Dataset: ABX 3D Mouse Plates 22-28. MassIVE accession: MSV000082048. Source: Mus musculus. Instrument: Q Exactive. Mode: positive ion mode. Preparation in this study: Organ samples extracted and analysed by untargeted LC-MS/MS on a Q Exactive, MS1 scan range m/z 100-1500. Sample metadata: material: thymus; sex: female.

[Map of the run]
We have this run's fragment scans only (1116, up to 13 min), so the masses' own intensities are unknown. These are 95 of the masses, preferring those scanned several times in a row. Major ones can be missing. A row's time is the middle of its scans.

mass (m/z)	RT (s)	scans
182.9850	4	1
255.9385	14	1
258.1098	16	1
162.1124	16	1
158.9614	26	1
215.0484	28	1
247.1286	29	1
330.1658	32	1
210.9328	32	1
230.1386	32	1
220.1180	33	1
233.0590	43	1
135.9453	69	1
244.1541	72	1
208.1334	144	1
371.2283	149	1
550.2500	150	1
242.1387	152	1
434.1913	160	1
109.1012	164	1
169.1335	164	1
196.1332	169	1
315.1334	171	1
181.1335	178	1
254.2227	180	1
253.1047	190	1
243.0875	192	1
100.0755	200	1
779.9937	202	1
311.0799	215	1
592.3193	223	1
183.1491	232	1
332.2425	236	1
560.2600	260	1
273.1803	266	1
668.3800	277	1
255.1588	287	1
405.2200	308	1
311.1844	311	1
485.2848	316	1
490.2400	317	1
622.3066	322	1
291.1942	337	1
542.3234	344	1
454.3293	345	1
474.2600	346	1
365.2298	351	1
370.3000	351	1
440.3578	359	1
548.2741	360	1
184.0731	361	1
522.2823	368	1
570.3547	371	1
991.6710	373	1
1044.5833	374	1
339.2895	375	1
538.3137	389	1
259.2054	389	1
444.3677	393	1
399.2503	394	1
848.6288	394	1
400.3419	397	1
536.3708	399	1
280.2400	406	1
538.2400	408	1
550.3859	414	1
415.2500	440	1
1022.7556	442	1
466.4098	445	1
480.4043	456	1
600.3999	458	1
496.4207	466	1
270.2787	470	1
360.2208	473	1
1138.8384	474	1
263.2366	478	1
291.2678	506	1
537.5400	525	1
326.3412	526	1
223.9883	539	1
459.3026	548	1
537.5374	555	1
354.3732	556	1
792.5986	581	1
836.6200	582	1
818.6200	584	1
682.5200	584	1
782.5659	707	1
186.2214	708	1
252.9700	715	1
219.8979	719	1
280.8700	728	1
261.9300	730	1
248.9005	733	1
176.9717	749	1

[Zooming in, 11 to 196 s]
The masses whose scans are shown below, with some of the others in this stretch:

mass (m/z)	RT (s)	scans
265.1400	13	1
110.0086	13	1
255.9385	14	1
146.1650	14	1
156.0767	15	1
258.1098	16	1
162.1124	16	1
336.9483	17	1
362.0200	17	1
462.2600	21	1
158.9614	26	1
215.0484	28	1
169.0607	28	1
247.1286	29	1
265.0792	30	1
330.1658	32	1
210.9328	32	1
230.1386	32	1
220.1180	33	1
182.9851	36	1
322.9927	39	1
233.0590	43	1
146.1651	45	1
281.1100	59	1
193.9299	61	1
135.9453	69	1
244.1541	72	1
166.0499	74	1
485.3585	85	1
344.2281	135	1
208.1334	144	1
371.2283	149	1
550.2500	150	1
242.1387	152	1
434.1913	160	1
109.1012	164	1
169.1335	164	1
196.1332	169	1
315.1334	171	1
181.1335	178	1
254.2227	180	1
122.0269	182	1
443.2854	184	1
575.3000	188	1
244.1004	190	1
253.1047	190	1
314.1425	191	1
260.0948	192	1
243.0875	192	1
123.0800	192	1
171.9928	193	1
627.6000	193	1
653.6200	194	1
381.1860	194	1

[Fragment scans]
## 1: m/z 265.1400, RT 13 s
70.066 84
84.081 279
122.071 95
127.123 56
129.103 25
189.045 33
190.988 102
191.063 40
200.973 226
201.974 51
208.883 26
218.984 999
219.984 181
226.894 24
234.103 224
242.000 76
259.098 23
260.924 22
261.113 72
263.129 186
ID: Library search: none. No formula scored well. Small ions: 127.123 C7H15N2+, 122.071 C6H8N3+, 84.081 C5H10N+, 70.066 C4H8N+. Commonly read as 84.081 (lysine or pipecolate immonium), though other structures fit.

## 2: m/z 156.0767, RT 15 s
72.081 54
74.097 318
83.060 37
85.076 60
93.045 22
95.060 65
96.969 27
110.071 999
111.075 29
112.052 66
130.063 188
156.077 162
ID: Likely histidine, NC(Cc1c[nH]cn1)C(=O)O (C6H9N3O2, [M+H]+). Likely class: Carboxylic acids and derivatives.
Chance of each structure for C6H9N3O2 [M+H]+: 0.89 histidine, NC(Cc1c[nH]cn1)C(=O)O | 0.11 none of these
Fragment ions: 72.081: C4H10N+ (loss of C2N2O2) | 85.076: C4H9N2+ (loss of C2HNO2) | 95.060: C5H7N2+ (loss of CH3NO2) | 110.071: C5H8N3+ histidine immonium | 156.077: C6H10N3O2+ (precursor)

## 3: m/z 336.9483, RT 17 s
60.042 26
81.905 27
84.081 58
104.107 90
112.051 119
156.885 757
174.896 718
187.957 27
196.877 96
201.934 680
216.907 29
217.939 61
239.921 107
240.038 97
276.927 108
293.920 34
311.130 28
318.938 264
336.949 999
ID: Reads as inorganic or metal-containing ion.

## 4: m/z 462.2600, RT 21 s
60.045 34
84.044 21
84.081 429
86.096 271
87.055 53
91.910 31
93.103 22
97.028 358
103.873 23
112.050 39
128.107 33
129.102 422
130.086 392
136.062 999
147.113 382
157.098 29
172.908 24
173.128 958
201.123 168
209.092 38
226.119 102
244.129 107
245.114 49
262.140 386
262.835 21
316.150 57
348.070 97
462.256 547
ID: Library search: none. No formula scored well. Small ions: 173.128 C8H17N2O2+, 147.113 C6H15N2O2+, 136.062 C5H6N5+, 130.086 C6H12NO2+, 129.102 C6H13N2O+, 97.028 C5H5O2+, 87.055 C3H7N2O+, 86.096 C5H12N+, 84.081 C5H10N+. Commonly read as 136.062 (protonated adenine), 86.096 (leucine or isoleucine immonium), 84.081 (lysine or pipecolate immonium), though other structures fit.

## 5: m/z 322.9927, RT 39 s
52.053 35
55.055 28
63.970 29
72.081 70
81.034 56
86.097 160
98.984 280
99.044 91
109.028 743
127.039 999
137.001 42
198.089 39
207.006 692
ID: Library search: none. No formula scored well. Small ions: 109.028 C6H5O2+, 99.044 C5H7O2+, 86.097 C5H12N+, 81.034 C5H5O+, 72.081 C4H10N+. Commonly read as 86.097 (leucine or isoleucine immonium), though other structures fit.

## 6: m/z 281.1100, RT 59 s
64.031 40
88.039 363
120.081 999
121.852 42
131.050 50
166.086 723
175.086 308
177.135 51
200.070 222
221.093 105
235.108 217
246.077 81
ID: [M+H]+ of C13H16N2O5; a weak lead is Asp-Phe, NC(CC(=O)O)C(=O)NC(Cc1ccccc1)C(=O)O or something close to it.
Fragment ions: 88.039: C3H6NO2+ (loss of C10H11NO3) | 120.081: C8H10N+ (loss of C5H7NO5) | 131.050: C9H7O+ (loss of C4H10N2O4) | 166.086: C9H12NO2+ (loss of C4H5NO3) | 175.086: C10H11N2O+ (loss of C3H6O4) | 200.070: C12H10NO2+ | 221.093: C11H13N2O3+ (loss of C2H4O2) | 235.108: C12H15N2O3+ (loss of CH2O2) | 246.077: C13H12NO4+ (loss of H2O + NH3)

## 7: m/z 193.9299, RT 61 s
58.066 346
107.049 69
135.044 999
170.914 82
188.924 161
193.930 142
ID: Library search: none. No formula scored well.

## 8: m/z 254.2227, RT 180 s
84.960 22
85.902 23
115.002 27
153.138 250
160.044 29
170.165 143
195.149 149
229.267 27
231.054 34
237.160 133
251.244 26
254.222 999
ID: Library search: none. Tentative formulas, best first: C14H28N3O+ 0.31. Neutral losses: C3H9N to 195.149. Small ions: 170.165 C9H20N3+, 153.138 C9H17N2+.

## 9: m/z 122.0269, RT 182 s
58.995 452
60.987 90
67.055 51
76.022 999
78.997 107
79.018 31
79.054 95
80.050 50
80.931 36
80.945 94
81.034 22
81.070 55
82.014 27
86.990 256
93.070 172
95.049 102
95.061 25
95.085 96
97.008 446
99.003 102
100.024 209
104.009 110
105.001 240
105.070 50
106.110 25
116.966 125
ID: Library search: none. No formula scored well. Neutral losses: NH3 to 105.001, H2O + NH3 to 86.990, CH2O2 to 76.022.

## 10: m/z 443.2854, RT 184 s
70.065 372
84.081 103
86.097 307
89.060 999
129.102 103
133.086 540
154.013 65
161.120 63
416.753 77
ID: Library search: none. Tentative formulas, best first: C21H39N4O6+ 0.09. Small ions: 133.086 C6H13O3+, 129.102 C6H13N2O+, 89.060 C4H9O2+, 86.097 C5H12N+, 84.081 C5H10N+, 70.065 C4H8N+. Commonly read as 133.086 (polyethylene glycol unit), 89.060 (polyethylene glycol unit), 86.097 (leucine or isoleucine immonium), though other structures fit.

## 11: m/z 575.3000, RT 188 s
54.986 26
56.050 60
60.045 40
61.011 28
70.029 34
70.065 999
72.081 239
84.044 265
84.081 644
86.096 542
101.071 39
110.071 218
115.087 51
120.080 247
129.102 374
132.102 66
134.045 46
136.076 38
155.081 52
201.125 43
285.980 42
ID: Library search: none. No formula scored well. Small ions: 155.081 C7H11N2O2+, 132.102 C6H14NO2+, 129.102 C6H13N2O+, 120.080 C8H10N+, 115.087 C5H11N2O+, 110.071 C5H8N3+, 86.096 C5H12N+, 84.081 C5H10N+, 84.044 C4H6NO+, 72.081 C4H10N+, 70.065 C4H8N+, 56.050 C3H6N+. Commonly read as 120.080 (phenylalanine immonium), 110.071 (histidine immonium), 86.096 (leucine or isoleucine immonium), though other structures fit.

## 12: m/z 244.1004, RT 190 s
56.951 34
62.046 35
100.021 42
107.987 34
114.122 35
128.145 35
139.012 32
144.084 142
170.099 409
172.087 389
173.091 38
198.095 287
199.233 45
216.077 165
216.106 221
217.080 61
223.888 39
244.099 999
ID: Likely formula C11H17NO3S ([M+H]+, ion C11H18NO3S+). A better scan would help confirm this.
Fragment ions: 100.021: C4H6NS+ (loss of C7H12O3) | 144.084: C7H14NS+ (loss of C4H4O3) | 170.099: C9H16NS+ (loss of C2H2O3) | 198.095: C10H16NOS+ (loss of CH2O2) | 216.106: C10H18NO2S+ (loss of CO) | 244.099: C11H18NO3S+ (precursor)

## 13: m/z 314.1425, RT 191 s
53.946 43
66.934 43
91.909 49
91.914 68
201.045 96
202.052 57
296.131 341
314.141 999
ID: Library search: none. Tentative formulas, best first: C15H24NO4S+ 0.16.

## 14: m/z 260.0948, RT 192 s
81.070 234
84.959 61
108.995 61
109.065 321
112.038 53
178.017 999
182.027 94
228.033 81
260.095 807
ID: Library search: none. Tentative formulas, best first: C11H18NO4S+ 0.72. If right, neutral C11H17NO4S, [M+H]+. Assuming C11H18NO4S+: fragments: 182.027 C8H8NO2S+, 178.017 C5H8NO4S+, 112.038 C5H6NO2+, 109.065 C7H9O+, 108.995 C2H5O3S+, 81.070 C6H9+.

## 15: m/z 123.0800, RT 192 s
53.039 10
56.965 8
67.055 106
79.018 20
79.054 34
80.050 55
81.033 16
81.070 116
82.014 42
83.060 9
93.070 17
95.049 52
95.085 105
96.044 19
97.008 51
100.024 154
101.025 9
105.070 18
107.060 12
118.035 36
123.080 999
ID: Likely formula C8H10O ([M+H]+, ion C8H11O+).
Fragment ions: 53.039: C4H5+ (loss of C4H6O) | 67.055: C5H7+ (loss of C3H4O) | 79.018: C5H3O+ (loss of C3H8) | 79.054: C6H7+ (loss of C2H4O) | 81.033: C5H5O+ (loss of C3H6) | 81.070: C6H9+ (loss of C2H2O) | 93.070: C7H9+ (loss of CH2O) | 95.049: C6H7O+ (loss of C2H4) | 95.085: C7H11+ (loss of CO) | 105.070: C8H9+ (loss of H2O) | 123.080: C8H11O+ (precursor)

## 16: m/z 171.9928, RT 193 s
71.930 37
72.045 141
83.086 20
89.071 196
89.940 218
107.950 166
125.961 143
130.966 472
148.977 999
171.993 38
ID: Reads as inorganic or metal-containing ion.

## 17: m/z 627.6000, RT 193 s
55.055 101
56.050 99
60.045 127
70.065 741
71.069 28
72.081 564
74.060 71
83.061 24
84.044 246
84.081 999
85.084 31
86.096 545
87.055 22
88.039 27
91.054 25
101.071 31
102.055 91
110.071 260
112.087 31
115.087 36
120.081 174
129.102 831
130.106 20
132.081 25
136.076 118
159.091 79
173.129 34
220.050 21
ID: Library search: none. No formula scored well. Small ions: 159.091 C10H11N2+, 136.076 C8H10NO+, 129.102 C6H13N2O+, 120.081 C8H10N+, 110.071 C5H8N3+, 102.055 C4H8NO2+, 86.096 C5H12N+, 84.081 C5H10N+, 84.044 C4H6NO+, 74.060 C3H8NO+, 72.081 C4H10N+, 70.065 C4H8N+, 60.045 C2H6NO+, 56.050 C3H6N+, 55.055 C4H7+. Commonly read as 120.081 (phenylalanine immonium), 110.071 (histidine immonium), 86.096 (leucine or isoleucine immonium), though other structures fit.

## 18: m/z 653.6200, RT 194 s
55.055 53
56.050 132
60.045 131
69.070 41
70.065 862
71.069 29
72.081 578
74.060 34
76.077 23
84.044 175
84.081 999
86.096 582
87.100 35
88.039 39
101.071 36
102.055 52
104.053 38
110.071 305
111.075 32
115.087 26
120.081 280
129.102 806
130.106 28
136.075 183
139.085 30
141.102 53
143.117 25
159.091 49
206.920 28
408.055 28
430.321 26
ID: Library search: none. Tentative formulas, best first: C40H81N2O4+ 0.35. Small ions: 141.102 C7H13N2O+, 136.075 C8H10NO+, 129.102 C6H13N2O+, 120.081 C8H10N+, 110.071 C5H8N3+, 102.055 C4H8NO2+, 86.096 C5H12N+, 84.081 C5H10N+, 84.044 C4H6NO+, 72.081 C4H10N+, 70.065 C4H8N+, 60.045 C2H6NO+, 56.050 C3H6N+, 55.055 C4H7+. Commonly read as 136.075 (tyrosine immonium), 120.081 (phenylalanine immonium), 110.071 (histidine immonium), though other structures fit.

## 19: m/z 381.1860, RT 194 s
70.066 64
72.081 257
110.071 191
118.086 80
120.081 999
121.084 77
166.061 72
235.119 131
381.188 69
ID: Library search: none. No formula scored well. Small ions: 120.081 C8H10N+, 118.086 C5H12NO2+, 110.071 C5H8N3+, 72.081 C4H10N+, 70.066 C4H8N+. Commonly read as 120.081 (phenylalanine immonium), 110.071 (histidine immonium), though other structures fit.

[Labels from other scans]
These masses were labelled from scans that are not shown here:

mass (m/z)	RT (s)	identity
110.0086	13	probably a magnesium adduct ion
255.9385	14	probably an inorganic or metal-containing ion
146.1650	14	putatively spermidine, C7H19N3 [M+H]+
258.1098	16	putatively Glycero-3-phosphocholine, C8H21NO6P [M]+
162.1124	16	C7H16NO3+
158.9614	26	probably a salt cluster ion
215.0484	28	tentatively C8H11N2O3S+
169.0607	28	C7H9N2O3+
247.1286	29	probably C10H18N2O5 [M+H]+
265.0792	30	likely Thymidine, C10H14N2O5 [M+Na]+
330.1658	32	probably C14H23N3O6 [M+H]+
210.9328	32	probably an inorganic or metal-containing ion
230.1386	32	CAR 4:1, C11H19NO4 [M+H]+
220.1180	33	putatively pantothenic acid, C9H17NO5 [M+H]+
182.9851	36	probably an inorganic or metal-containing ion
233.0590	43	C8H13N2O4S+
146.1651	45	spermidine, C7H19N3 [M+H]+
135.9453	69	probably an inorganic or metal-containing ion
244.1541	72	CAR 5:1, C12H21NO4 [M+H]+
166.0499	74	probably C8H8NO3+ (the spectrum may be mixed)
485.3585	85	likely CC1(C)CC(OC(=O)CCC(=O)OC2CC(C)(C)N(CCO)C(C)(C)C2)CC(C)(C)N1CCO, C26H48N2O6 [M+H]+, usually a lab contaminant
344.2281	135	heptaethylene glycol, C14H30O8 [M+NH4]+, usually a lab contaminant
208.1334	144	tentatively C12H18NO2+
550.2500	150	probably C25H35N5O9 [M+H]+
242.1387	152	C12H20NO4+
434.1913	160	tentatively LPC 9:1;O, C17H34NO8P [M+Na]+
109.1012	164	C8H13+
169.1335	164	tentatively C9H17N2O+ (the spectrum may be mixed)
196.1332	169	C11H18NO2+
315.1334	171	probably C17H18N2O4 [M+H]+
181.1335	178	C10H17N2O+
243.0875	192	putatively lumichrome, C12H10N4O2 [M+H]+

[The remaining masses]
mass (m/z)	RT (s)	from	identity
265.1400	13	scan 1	unassigned
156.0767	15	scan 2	likely histidine, C6H9N3O2 [M+H]+
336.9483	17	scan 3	probably an inorganic or metal-containing ion
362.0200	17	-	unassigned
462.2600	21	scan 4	unassigned
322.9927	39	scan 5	unassigned
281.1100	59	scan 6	tentatively Asp-Phe or an isomer, C13H16N2O5 [M+H]+
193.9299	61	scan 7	unassigned
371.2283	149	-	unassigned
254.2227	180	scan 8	unassigned
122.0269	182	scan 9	unassigned
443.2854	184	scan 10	unassigned
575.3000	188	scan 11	unassigned
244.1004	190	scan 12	probably C11H17NO3S [M+H]+
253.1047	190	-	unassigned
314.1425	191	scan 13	unassigned
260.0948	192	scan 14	unassigned
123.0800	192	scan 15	probably C8H10O [M+H]+
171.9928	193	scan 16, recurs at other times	probably an inorganic or metal-containing ion (perhaps background, or a peak's tail)
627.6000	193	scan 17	unassigned
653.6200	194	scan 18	unassigned
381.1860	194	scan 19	unassigned